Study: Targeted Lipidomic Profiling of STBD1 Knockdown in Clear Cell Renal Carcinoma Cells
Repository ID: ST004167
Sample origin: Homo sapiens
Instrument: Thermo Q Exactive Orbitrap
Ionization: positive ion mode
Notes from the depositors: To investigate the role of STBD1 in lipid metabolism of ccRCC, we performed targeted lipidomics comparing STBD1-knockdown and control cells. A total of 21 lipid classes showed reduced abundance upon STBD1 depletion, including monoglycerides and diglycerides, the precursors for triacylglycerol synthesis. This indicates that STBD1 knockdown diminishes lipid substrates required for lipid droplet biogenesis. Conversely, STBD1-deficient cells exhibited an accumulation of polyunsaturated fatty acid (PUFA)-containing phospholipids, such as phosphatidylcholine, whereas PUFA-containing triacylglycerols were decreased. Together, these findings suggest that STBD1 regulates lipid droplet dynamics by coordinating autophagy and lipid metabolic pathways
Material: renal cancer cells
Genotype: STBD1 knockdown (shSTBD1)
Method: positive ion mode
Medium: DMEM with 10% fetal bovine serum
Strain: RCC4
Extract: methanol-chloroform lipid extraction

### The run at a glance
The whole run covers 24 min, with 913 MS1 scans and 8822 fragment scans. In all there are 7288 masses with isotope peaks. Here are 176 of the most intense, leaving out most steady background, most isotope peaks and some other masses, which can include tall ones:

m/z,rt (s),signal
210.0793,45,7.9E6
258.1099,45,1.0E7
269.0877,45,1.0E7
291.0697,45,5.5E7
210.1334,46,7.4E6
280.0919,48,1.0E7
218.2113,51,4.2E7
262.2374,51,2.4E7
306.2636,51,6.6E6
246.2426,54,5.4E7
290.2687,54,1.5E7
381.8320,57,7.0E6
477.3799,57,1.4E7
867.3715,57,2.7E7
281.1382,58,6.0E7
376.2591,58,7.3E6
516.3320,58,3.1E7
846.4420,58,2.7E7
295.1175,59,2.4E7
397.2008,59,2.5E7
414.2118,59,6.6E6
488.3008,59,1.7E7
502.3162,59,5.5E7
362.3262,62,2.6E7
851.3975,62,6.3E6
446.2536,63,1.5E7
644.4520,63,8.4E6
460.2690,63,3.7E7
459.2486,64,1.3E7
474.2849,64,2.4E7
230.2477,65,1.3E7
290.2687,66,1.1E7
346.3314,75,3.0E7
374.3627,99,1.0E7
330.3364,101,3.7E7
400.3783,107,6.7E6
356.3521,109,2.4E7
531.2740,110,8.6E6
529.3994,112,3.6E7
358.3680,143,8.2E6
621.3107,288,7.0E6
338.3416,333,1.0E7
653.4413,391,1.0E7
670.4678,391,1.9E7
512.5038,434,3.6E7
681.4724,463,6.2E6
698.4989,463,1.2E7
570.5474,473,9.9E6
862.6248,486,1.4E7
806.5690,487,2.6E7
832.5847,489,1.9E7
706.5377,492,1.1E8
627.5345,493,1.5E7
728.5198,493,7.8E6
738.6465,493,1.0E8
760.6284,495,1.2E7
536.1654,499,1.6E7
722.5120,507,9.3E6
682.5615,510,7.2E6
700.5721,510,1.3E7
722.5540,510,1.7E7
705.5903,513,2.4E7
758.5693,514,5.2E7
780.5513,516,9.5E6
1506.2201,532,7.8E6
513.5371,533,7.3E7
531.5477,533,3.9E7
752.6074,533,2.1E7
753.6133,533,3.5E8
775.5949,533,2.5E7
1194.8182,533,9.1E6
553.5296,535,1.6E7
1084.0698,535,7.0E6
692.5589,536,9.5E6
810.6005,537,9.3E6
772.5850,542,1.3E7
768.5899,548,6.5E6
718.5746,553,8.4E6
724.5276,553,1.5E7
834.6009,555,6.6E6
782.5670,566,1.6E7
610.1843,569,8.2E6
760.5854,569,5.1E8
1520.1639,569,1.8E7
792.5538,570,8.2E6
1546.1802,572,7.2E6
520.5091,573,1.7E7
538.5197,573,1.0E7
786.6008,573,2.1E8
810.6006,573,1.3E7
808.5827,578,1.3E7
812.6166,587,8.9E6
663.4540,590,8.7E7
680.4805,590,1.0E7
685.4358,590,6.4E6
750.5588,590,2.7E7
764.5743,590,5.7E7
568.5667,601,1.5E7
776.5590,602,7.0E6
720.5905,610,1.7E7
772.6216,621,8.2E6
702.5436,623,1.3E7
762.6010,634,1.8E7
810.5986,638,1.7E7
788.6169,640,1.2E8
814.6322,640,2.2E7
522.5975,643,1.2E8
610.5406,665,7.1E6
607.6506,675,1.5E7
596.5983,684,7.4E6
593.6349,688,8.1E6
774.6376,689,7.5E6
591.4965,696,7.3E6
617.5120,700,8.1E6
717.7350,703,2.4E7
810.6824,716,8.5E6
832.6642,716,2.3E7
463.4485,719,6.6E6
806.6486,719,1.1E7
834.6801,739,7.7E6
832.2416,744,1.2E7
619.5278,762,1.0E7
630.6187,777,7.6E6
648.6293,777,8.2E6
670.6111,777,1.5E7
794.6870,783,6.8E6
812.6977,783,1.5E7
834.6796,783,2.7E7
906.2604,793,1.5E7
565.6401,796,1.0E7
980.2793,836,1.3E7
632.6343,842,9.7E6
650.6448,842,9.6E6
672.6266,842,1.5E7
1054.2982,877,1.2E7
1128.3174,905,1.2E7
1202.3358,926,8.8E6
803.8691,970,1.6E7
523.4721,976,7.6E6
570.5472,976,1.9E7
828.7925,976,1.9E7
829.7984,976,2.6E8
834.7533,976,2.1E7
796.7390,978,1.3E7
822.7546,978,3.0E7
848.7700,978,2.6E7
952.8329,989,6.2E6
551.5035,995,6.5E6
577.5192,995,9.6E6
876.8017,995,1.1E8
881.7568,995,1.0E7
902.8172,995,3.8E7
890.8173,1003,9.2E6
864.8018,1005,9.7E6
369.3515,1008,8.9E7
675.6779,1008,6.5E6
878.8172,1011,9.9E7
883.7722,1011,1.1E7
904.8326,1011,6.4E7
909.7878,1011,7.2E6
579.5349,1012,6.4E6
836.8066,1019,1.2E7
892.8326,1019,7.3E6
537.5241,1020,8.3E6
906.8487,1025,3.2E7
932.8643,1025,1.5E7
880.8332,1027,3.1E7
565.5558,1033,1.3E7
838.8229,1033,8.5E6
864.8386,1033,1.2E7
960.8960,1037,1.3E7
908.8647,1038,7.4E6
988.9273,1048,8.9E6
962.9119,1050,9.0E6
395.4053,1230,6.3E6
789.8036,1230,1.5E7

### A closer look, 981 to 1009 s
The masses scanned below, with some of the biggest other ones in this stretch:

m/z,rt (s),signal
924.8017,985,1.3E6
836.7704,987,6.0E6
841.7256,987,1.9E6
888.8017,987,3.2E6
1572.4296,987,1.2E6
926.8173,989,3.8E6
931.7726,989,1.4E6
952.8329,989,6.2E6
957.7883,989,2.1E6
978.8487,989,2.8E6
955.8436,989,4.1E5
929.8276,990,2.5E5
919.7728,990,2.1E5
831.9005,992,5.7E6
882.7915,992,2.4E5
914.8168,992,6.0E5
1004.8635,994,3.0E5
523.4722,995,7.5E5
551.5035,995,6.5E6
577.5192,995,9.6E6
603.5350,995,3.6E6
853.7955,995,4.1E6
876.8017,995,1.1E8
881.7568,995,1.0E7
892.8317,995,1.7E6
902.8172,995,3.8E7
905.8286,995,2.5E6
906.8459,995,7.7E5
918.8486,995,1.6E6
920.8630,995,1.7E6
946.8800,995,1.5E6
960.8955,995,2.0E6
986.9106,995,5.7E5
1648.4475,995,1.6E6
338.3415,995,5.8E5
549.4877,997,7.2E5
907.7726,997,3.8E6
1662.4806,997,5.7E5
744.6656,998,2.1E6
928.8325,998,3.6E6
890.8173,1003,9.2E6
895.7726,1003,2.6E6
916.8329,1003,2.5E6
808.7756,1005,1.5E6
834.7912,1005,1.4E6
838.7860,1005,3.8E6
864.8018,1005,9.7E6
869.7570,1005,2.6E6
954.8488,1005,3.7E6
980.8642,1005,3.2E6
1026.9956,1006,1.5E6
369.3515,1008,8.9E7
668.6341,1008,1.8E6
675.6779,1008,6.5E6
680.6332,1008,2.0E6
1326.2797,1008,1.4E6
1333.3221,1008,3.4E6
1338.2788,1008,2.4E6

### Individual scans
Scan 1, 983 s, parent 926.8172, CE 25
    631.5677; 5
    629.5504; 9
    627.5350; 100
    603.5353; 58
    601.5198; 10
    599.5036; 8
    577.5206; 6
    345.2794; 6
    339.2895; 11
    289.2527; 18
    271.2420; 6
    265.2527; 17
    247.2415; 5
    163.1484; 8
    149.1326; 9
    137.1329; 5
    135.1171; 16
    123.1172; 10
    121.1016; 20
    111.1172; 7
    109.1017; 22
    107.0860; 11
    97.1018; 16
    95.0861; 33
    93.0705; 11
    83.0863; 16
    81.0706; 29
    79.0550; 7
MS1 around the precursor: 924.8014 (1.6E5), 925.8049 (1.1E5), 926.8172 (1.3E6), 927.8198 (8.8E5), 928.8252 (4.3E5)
triacylglycerol; TG 56:5; C59H104O6; [M+NH4]+.
Peak assignments:
  79.0550 = C6H7+
  81.0706 = C6H9+
  83.0863 = C6H11+
  93.0705 = C7H9+
  95.0861 = C7H11+
  97.1018 = C7H13+
  107.0860 = C8H11+
  109.1017 = C8H13+
  111.1172 = C8H15+
  121.1016 = C9H13+
  123.1172 = C9H15+
  135.1171 = C10H15+
  137.1329 = C10H17+
  149.1326 = C11H17+
  163.1484 = C12H19+
  345.2794 = C23H37O2+
  577.5206 = C37H69O4+
  631.5677 = C41H75O4+

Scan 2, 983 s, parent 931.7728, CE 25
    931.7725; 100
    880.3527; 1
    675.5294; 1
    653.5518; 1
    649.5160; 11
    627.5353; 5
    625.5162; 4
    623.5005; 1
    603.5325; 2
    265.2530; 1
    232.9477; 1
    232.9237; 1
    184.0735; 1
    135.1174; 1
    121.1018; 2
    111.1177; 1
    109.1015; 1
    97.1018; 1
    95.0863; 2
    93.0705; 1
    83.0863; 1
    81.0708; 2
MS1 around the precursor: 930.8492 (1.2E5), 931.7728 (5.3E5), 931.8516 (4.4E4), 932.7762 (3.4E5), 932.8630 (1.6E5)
Comes out with scan 1, and together they fit one molecule, C59H104O6, as [M+NH4]+ there and [M+Na]+ here. The ion is then C59H104NaO6+.

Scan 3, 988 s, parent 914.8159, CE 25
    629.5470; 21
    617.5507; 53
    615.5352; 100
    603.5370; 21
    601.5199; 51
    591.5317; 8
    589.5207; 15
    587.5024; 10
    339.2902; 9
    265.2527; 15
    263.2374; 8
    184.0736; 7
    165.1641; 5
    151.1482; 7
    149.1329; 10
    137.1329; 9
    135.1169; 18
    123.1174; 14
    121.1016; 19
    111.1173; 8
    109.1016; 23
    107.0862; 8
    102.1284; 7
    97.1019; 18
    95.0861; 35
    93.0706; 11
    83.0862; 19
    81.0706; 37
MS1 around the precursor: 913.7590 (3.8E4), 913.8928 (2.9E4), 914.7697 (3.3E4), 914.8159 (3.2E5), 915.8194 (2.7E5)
Lipid: TG 55:4 (C58H104O6, [M+NH4]+). Only the total of carbons and double bonds is known.
Peak assignments:
  81.0706 = C6H9+
  83.0862 = C6H11+
  93.0706 = C7H9+
  95.0861 = C7H11+
  97.1019 = C7H13+
  102.1284 = C6H16N+
  107.0862 = C8H11+
  109.1016 = C8H13+
  111.1173 = C8H15+
  121.1016 = C9H13+
  123.1174 = C9H15+
  135.1169 = C10H15+
  137.1329 = C10H17+
  149.1329 = C11H17+
  151.1482 = C11H19+
  165.1641 = C12H21+
  263.2374 = C18H31O+
  339.2902 = C21H39O3+
  589.5207 = C38H69O4+
  601.5199 = C39H69O4+
  603.5370 = C39H71O4+

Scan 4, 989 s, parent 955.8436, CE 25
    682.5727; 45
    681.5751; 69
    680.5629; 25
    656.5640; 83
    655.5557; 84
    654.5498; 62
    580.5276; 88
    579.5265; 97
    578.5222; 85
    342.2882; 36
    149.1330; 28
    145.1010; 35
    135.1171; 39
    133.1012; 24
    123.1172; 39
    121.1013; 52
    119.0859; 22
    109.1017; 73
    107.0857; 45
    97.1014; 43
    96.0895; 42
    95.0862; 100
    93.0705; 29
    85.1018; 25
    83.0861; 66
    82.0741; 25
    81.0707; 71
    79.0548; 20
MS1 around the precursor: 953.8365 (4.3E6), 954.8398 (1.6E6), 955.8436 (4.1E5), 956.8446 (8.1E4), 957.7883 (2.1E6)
Ion formula C60H111N2O6+; adduct and structure open. This ion alone may not settle the call. (p = 0.98).
Peak assignments:
  79.0548 = C6H7+
  81.0707 = C6H9+
  83.0861 = C6H11+
  85.1018 = C6H13+
  93.0705 = C7H9+
  95.0862 = C7H11+
  97.1014 = C7H13+
  107.0857 = C8H11+
  109.1017 = C8H13+
  119.0859 = C9H11+
  121.1013 = C9H13+
  123.1172 = C9H15+
  133.1012 = C10H13+
  135.1171 = C10H15+
  145.1010 = C11H13+
  149.1330 = C11H17+
  579.5265 = C39H67N2O+
  654.5498 = C42H72NO4+
  655.5557 = C42H73NO4+•
  656.5640 = C42H74NO4+

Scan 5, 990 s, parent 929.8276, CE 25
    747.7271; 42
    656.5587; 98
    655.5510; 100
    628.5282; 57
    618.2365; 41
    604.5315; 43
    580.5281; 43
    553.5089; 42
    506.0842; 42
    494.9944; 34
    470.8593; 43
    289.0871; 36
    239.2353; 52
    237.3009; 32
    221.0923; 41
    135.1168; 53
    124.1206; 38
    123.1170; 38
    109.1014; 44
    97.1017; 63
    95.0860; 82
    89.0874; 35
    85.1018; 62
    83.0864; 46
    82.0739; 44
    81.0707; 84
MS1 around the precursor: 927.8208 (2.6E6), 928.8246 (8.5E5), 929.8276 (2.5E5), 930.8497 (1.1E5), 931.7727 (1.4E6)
Ion formula C58H109N2O6+; adduct and structure open. This ion alone may not settle the call.

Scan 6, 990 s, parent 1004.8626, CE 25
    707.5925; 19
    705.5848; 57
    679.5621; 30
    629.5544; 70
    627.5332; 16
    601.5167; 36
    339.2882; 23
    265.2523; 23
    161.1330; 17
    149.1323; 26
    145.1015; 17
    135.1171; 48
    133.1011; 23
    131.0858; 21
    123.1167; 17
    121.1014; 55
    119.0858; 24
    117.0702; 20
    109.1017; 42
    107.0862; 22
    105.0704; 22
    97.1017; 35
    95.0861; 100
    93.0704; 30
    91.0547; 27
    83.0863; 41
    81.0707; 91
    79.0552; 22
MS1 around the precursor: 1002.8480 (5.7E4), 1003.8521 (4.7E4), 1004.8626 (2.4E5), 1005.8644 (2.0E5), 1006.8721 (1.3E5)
[M+NH4]+ of TG 62:8, C65H110O6 (rule-based lipid annotation). Sum composition; the individual chains are not resolved.
Peak assignments:
  79.0552 = C6H7+
  81.0707 = C6H9+
  83.0863 = C6H11+
  91.0547 = C7H7+
  93.0704 = C7H9+
  95.0861 = C7H11+
  97.1017 = C7H13+
  105.0704 = C8H9+
  107.0862 = C8H11+
  109.1017 = C8H13+
  117.0702 = C9H9+
  119.0858 = C9H11+
  121.1014 = C9H13+
  123.1167 = C9H15+
  131.0858 = C10H11+
  133.1011 = C10H13+
  135.1171 = C10H15+
  145.1015 = C11H13+
  149.1323 = C11H17+
  161.1330 = C12H17+
  629.5544 = C41H73O4+
  705.5848 = C47H77O4+

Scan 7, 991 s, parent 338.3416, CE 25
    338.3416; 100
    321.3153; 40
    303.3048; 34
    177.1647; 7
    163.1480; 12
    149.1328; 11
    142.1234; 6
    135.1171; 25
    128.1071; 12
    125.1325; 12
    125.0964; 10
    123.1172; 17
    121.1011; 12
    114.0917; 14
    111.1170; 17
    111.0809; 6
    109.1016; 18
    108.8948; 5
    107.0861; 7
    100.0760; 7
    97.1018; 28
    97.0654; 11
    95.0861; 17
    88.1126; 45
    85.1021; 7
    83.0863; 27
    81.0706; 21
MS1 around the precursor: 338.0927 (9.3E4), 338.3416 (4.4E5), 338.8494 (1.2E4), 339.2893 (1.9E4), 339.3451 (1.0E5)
Likely formula C22H43NO ([M+H]+, ion C22H44NO+). (p = 0.95). Likely class: Fatty Acyls.
Peak assignments:
  81.0706 = C6H9+
  83.0863 = C6H11+
  85.1021 = C6H13+
  88.1126 = C5H14N+
  95.0861 = C7H11+
  97.0654 = C6H9O+
  97.1018 = C7H13+
  100.0760 = C5H10NO+
  107.0861 = C8H11+
  109.1016 = C8H13+
  111.0809 = C7H11O+
  111.1170 = C8H15+
  114.0917 = C6H12NO+
  121.1011 = C9H13+
  123.1172 = C9H15+
  125.0964 = C8H13O+
  125.1325 = C9H17+
  128.1071 = C7H14NO+
  135.1171 = C10H15+
  142.1234 = C8H16NO+ (C14H28 lost)
  149.1328 = C11H17+
  163.1480 = C12H19+
  177.1647 = C13H21+
  338.3416 = precursor

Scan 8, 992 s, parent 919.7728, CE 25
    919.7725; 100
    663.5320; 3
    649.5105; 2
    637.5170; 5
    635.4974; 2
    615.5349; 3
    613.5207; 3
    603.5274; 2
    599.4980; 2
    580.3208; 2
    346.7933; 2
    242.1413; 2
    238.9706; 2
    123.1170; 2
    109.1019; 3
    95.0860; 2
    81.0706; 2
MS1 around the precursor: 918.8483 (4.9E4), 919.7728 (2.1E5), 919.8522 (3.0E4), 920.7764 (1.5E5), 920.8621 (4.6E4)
Comes out with scan 3, and the two masses fit one molecule, C58H104O6, as [M+NH4]+ there and [M+Na]+ here. The ion is then C58H104NaO6+.

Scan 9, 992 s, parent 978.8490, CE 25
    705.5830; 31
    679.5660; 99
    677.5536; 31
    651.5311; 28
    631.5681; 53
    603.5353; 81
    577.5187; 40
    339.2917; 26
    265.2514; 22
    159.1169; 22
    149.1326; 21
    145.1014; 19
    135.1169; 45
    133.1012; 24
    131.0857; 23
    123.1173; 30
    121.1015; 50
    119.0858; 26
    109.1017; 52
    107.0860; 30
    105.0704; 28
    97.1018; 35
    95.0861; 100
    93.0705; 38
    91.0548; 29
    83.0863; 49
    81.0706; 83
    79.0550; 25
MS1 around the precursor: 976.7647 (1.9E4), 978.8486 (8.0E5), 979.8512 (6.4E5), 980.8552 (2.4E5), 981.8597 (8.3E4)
[M+NH4]+ of TG 60:7, C63H108O6 (rule-based lipid annotation). Sum composition; the individual chains are not resolved.
Peak assignments:
  79.0550 = C6H7+
  81.0706 = C6H9+
  83.0863 = C6H11+
  91.0548 = C7H7+
  93.0705 = C7H9+
  95.0861 = C7H11+
  97.1018 = C7H13+
  105.0704 = C8H9+
  107.0860 = C8H11+
  109.1017 = C8H13+
  119.0858 = C9H11+
  121.1015 = C9H13+
  123.1173 = C9H15+
  131.0857 = C10H11+
  133.1012 = C10H13+
  135.1169 = C10H15+
  145.1014 = C11H13+
  149.1326 = C11H17+
  159.1169 = C12H15+
  339.2917 = C21H39O3+
  631.5681 = C41H75O4+
  677.5536 = C45H73O4+
  705.5830 = C47H77O4+

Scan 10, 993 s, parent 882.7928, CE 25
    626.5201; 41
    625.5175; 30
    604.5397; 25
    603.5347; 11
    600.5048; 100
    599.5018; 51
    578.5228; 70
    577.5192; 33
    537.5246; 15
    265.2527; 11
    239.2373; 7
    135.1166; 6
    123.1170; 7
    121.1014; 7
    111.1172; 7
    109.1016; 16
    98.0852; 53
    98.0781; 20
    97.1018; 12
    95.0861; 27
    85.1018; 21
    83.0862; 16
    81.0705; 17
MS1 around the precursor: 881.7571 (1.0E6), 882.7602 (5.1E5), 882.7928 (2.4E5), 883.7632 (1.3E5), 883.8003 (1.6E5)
Small ions: 123.1170 C9H15+, 121.1014 C9H13+, 111.1172 C8H15+, 109.1016 C8H13+, 97.1018 C7H13+, 95.0861 C7H11+, 85.1018 C6H13+, 83.0862 C6H11+, 81.0705 C6H9+. The spectrum may be mixed.

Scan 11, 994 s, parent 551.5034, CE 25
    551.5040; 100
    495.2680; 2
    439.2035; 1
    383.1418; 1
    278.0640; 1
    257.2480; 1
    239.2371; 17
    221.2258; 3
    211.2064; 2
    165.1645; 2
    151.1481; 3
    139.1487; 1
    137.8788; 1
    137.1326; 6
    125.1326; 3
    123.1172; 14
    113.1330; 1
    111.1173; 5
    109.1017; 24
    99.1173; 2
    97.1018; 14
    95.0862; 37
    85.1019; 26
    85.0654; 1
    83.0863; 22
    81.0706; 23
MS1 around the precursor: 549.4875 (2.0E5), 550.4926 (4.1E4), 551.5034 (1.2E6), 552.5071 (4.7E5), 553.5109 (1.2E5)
Best ion formula, uncertain: C35H67O4+. (p = 0.70). Likely class: Glycerolipids.
Peak assignments:
  81.0706 = C6H9+
  83.0863 = C6H11+
  85.1019 = C6H13+
  95.0862 = C7H11+
  97.1018 = C7H13+
  99.1173 = C7H15+
  109.1017 = C8H13+
  111.1173 = C8H15+
  123.1172 = C9H15+
  125.1326 = C9H17+
  137.1326 = C10H17+
  151.1481 = C11H19+
  165.1645 = C12H21+
  211.2064 = C14H27O+
  239.2371 = C16H31O+
  551.5040 = precursor

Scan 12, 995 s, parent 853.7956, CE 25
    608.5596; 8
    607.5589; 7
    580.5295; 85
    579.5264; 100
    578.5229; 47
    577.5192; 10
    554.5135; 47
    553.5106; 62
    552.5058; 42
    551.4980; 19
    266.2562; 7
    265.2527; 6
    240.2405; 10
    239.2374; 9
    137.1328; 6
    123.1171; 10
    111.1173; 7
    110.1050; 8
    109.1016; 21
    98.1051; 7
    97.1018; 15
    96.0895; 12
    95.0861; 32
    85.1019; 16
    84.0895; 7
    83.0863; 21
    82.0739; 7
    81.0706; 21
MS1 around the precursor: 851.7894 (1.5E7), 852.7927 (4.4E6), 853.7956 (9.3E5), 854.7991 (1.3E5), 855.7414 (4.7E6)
Ion formula C52H105N2O6+; adduct and structure open. This ion alone may not settle the call. (p = 0.97).
Peak assignments:
  81.0706 = C6H9+
  83.0863 = C6H11+
  85.1019 = C6H13+
  95.0861 = C7H11+
  97.1018 = C7H13+
  109.1016 = C8H13+
  111.1173 = C8H15+
  123.1171 = C9H15+
  137.1328 = C10H17+
  239.2374 = C16H31O+
  577.5192 = C32H69N2O6+

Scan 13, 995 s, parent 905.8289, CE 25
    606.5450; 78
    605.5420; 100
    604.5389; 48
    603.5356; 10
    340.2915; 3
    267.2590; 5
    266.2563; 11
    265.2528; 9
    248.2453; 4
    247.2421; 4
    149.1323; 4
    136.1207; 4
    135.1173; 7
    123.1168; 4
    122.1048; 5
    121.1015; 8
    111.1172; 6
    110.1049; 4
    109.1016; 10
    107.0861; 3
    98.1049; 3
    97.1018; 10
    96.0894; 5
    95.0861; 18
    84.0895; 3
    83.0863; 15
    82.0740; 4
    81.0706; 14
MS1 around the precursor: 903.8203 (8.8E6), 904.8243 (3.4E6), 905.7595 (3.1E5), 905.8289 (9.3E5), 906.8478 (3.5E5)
Ion formula C56H109N2O6+; adduct and structure open. This ion alone may not settle the call. (p = 0.97).
Peak assignments:
  81.0706 = C6H9+
  83.0863 = C6H11+
  95.0861 = C7H11+
  97.1018 = C7H13+
  109.1016 = C8H13+
  111.1172 = C8H15+
  121.1015 = C9H13+
  135.1173 = C10H15+
  605.5420 = C38H71NO4+•

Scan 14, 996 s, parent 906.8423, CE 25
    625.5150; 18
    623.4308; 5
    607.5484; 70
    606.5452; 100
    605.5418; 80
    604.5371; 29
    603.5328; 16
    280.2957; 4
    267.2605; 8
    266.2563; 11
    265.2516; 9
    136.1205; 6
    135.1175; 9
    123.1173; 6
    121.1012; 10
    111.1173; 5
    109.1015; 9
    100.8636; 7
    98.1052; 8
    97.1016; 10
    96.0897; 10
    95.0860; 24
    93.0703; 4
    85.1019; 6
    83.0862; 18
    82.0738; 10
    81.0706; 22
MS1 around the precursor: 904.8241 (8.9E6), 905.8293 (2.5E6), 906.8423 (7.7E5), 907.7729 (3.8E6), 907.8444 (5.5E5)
Small ions: 135.1175 C10H15+, 123.1173 C9H15+, 121.1012 C9H13+, 111.1173 C8H15+, 109.1015 C8H13+, 97.1016 C7H13+, 95.0860 C7H11+, 85.1019 C6H13+, 83.0862 C6H11+, 81.0706 C6H9+.

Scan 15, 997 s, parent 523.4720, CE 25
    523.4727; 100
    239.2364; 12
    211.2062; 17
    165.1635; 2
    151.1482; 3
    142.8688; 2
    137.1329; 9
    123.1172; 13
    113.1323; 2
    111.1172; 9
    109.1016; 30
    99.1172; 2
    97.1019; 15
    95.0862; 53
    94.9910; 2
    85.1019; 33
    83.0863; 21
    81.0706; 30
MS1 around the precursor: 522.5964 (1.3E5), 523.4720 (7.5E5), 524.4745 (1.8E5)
Best ion formula, uncertain: C33H63O4+. (p = 0.66).
Peak assignments:
  81.0706 = C6H9+
  83.0863 = C6H11+
  85.1019 = C6H13+
  95.0862 = C7H11+
  97.1019 = C7H13+
  109.1016 = C8H13+
  111.1172 = C8H15+
  113.1323 = C8H17+
  123.1172 = C9H15+
  137.1329 = C10H17+
  151.1482 = C11H19+
  211.2062 = C14H27O+
  523.4727 = precursor

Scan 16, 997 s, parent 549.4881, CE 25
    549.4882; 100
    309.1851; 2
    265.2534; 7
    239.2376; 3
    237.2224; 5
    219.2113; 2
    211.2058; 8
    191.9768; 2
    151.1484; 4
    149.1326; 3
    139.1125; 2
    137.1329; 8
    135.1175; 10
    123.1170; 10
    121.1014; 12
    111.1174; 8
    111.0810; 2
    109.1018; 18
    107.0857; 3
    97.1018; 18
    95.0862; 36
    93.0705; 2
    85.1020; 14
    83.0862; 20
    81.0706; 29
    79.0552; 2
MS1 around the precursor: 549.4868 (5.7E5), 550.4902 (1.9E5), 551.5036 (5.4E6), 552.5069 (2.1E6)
Ion formula C35H65O4+; adduct and structure open. (p = 1.00). Likely class: Glycerolipids.
Peak assignments:
  79.0552 = C6H7+
  81.0706 = C6H9+
  83.0862 = C6H11+
  85.1020 = C6H13+
  93.0705 = C7H9+
  95.0862 = C7H11+
  97.1018 = C7H13+
  107.0857 = C8H11+
  109.1018 = C8H13+
  111.0810 = C7H11O+
  111.1174 = C8H15+
  121.1014 = C9H13+
  123.1170 = C9H15+
  135.1175 = C10H15+
  137.1329 = C10H17+
  139.1125 = C9H15O+
  149.1326 = C11H17+
  151.1484 = C11H19+
  211.2058 = C14H27O+
  219.2113 = C16H27+
  237.2224 = C16H29O+
  239.2376 = C16H31O+
  265.2534 = C18H33O+
  549.4882 = precursor

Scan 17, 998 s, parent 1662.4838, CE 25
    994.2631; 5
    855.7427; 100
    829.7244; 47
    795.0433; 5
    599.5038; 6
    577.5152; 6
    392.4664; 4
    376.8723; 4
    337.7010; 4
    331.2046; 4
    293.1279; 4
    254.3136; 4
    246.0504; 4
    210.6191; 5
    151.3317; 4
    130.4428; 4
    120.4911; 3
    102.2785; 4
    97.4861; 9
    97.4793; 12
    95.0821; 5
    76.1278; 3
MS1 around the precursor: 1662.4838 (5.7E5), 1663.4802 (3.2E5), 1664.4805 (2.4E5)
Best ion formula, uncertain: C106H197O12+. This ion alone may not settle the call. Much of the strong signal is not assigned to this ion.

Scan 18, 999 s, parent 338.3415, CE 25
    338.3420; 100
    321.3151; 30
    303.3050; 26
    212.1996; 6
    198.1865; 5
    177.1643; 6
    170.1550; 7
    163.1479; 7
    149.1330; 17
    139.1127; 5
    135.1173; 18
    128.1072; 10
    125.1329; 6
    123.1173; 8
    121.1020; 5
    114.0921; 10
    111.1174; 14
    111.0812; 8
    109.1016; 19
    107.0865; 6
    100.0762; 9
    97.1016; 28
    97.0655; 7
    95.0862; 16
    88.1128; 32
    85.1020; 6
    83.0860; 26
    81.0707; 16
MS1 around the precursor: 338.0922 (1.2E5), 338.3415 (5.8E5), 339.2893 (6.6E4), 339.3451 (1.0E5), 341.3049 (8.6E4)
Likely formula C22H43NO ([M+H]+, ion C22H44NO+). (p = 0.95). Likely class: Fatty Acyls.
Peak assignments:
  81.0707 = C6H9+
  83.0860 = C6H11+
  85.1020 = C6H13+
  88.1128 = C5H14N+
  95.0862 = C7H11+
  97.0655 = C6H9O+
  97.1016 = C7H13+
  100.0762 = C5H10NO+
  107.0865 = C8H11+
  109.1016 = C8H13+
  111.0812 = C7H11O+
  111.1174 = C8H15+
  114.0921 = C6H12NO+
  121.1020 = C9H13+
  123.1173 = C9H15+
  125.1329 = C9H17+
  128.1072 = C7H14NO+
  135.1173 = C10H15+
  139.1127 = C9H15O+ (C13H29N lost)
  149.1330 = C11H17+
  170.1550 = C10H20NO+ (C12H24 lost)
  177.1643 = C13H21+
  198.1865 = C12H24NO+ (C10H20 lost)
  338.3420 = precursor

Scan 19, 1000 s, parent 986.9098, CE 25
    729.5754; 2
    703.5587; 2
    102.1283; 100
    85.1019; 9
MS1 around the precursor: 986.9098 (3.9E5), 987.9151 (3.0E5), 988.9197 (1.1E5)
Best ion formula, uncertain: C63H120NO6+. (p = 0.79). Likely class: Glycerolipids.
Peak assignments:
  85.1019 = C6H13+

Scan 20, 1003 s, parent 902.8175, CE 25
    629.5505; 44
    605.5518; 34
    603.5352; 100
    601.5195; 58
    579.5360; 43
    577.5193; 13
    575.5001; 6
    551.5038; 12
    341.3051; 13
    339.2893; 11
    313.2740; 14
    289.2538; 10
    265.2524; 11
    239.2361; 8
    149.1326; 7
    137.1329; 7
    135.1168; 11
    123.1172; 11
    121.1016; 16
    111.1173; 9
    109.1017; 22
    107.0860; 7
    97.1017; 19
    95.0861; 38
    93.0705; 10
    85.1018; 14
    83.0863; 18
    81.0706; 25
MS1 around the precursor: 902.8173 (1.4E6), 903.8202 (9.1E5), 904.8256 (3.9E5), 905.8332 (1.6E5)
triacylglycerol; TG 54:3; C57H104O6; [M+NH4]+. Only the total of carbons and double bonds is known.
Peak assignments:
  81.0706 = C6H9+
  83.0863 = C6H11+
  85.1018 = C6H13+
  93.0705 = C7H9+
  95.0861 = C7H11+
  97.1017 = C7H13+
  107.0860 = C8H11+
  109.1017 = C8H13+
  111.1173 = C8H15+
  121.1016 = C9H13+
  123.1172 = C9H15+
  135.1168 = C10H15+
  137.1329 = C10H17+
  149.1326 = C11H17+
  289.2538 = C20H33O+
  579.5360 = C37H71O4+
  605.5518 = C39H73O4+

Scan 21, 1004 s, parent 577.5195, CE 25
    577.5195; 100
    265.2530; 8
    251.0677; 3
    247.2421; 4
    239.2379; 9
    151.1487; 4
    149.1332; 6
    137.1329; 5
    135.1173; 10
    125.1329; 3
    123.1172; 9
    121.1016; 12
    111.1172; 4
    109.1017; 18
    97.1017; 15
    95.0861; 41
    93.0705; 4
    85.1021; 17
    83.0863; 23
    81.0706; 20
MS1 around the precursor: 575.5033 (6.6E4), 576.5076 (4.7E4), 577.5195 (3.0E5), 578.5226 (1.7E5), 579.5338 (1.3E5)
Ion formula C37H69O4+; adduct and structure open. (p = 1.00). Likely class: Glycerolipids.
Peak assignments:
  81.0706 = C6H9+
  83.0863 = C6H11+
  85.1021 = C6H13+
  93.0705 = C7H9+
  95.0861 = C7H11+
  97.1017 = C7H13+
  109.1017 = C8H13+
  111.1172 = C8H15+
  121.1016 = C9H13+
  123.1172 = C9H15+
  125.1329 = C9H17+
  135.1173 = C10H15+
  137.1329 = C10H17+
  149.1332 = C11H17+
  151.1487 = C11H19+
  239.2379 = C16H31O+
  265.2530 = C18H33O+
  577.5195 = precursor

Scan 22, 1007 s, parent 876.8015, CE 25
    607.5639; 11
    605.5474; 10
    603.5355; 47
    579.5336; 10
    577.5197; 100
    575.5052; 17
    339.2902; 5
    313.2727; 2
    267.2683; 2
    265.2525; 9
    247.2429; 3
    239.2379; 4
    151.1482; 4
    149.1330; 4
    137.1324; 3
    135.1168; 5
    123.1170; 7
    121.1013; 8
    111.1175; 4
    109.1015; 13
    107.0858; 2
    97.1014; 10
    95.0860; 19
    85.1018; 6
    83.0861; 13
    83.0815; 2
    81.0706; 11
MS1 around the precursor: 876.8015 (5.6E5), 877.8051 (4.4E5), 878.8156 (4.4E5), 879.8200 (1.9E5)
[M+NH4]+ of TG 52:2, C55H102O6 (rule-based lipid annotation).
Peak assignments:
  81.0706 = C6H9+
  83.0861 = C6H11+
  85.1018 = C6H13+
  95.0860 = C7H11+
  97.1014 = C7H13+
  109.1015 = C8H13+
  121.1013 = C9H13+
  123.1170 = C9H15+
  135.1168 = C10H15+
  149.1330 = C11H17+
  151.1482 = C11H19+
  339.2902 = C21H39O3+
  575.5052 = C37H67O4+
  603.5355 = C39H71O4+

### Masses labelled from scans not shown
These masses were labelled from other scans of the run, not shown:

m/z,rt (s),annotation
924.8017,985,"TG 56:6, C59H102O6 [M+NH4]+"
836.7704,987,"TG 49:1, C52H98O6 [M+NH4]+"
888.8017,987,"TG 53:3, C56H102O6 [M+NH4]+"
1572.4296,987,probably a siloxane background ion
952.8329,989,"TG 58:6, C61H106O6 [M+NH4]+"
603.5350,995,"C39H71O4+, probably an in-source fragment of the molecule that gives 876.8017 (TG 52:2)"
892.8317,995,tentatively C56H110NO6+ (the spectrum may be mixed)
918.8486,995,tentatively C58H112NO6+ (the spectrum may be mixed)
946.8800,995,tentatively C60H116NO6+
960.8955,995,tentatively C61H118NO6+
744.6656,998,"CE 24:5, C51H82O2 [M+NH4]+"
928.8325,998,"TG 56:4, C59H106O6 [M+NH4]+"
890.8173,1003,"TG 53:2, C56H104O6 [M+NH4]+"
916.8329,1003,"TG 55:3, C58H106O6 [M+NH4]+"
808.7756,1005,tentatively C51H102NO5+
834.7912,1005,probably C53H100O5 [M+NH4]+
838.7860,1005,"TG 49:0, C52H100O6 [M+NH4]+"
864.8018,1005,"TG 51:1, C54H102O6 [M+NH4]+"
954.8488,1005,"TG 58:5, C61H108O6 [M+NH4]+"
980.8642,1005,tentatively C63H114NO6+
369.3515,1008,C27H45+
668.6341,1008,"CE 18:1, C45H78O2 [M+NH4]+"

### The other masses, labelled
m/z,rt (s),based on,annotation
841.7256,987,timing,probably [M+Na]+ of the molecule that gives 836.7704 (TG 49:1)
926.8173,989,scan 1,"TG 56:5, C59H104O6 [M+NH4]+"
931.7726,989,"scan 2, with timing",probably [M+Na]+ of the molecule that gives 926.8173 (TG 56:5)
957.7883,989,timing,probably [M+Na]+ of the molecule that gives 952.8329 (TG 58:6)
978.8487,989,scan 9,"TG 60:7, C63H108O6 [M+NH4]+"
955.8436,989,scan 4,probably C60H111N2O6+
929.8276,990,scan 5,probably C58H109N2O6+
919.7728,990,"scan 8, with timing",probably [M+Na]+ of the molecule that gives 914.8168 (TG 55:4)
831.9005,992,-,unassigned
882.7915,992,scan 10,unassigned
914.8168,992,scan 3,"TG 55:4, C58H104O6 [M+NH4]+"
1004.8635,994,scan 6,"TG 62:8, C65H110O6 [M+NH4]+"
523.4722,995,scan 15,tentatively C33H63O4+
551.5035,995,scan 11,tentatively C35H67O4+
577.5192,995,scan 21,C37H69O4+
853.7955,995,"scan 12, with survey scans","probably an isotope peak of 850.7861, and not the ion that its scan alone suggests"
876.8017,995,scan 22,"TG 52:2, C55H102O6 [M+NH4]+"
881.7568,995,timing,probably [M+Na]+ of the molecule that gives 876.8017 (TG 52:2)
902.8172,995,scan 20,"TG 54:3, C57H104O6 [M+NH4]+"
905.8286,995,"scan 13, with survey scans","probably an isotope peak of 902.8172, and not the ion that its scan alone suggests"
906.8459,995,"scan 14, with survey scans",probably an isotope peak of 902.8172
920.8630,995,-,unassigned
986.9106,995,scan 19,tentatively C63H120NO6+
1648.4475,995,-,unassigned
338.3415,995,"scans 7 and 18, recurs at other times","probably C22H43NO [M+H]+ (perhaps background, or a peak's tail)"
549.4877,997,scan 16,C35H65O4+
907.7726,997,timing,probably [M+Na]+ of the molecule that gives 902.8172 (TG 54:3)
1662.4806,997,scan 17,tentatively C106H197O12+ (the spectrum may be mixed)
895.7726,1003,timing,probably [M+Na]+ of the molecule that gives 890.8173 (TG 53:2)
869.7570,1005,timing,probably [M+Na]+ of the molecule that gives 864.8018 (TG 51:1)
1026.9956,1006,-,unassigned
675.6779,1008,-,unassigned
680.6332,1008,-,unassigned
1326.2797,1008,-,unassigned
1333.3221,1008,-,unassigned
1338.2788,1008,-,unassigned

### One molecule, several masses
- At 987 s, 2 masses probably come from one molecule, TG 49:1 (C52H98O6): 836.7704 [M+NH4]+ and 841.7256 [M+Na]+.
- At 989 s, 2 masses probably come from one molecule, TG 56:5 (C59H104O6): 926.8173 [M+NH4]+ and 931.7726 [M+Na]+.
- At 989 s, 2 masses probably come from one molecule, TG 58:6 (C61H106O6): 952.8329 [M+NH4]+ and 957.7883 [M+Na]+.
- At 992 s, 2 masses probably come from one molecule, TG 55:4 (C58H104O6): 914.8168 [M+NH4]+ and 919.7728 [M+Na]+.
- At 995 s, 3 masses probably come from one molecule, TG 52:2 (C55H102O6): 876.8017 [M+NH4]+, 881.7568 [M+Na]+ and 603.5350 fragment.
- At 995 s, 2 masses probably come from one molecule, TG 54:3 (C57H104O6): 902.8172 [M+NH4]+ and 907.7726 [M+Na]+.
- At 1003 s, 2 masses probably come from one molecule, TG 53:2 (C56H104O6): 890.8173 [M+NH4]+ and 895.7726 [M+Na]+.
- At 1005 s, 2 masses probably come from one molecule, TG 51:1 (C54H102O6): 864.8018 [M+NH4]+ and 869.7570 [M+Na]+.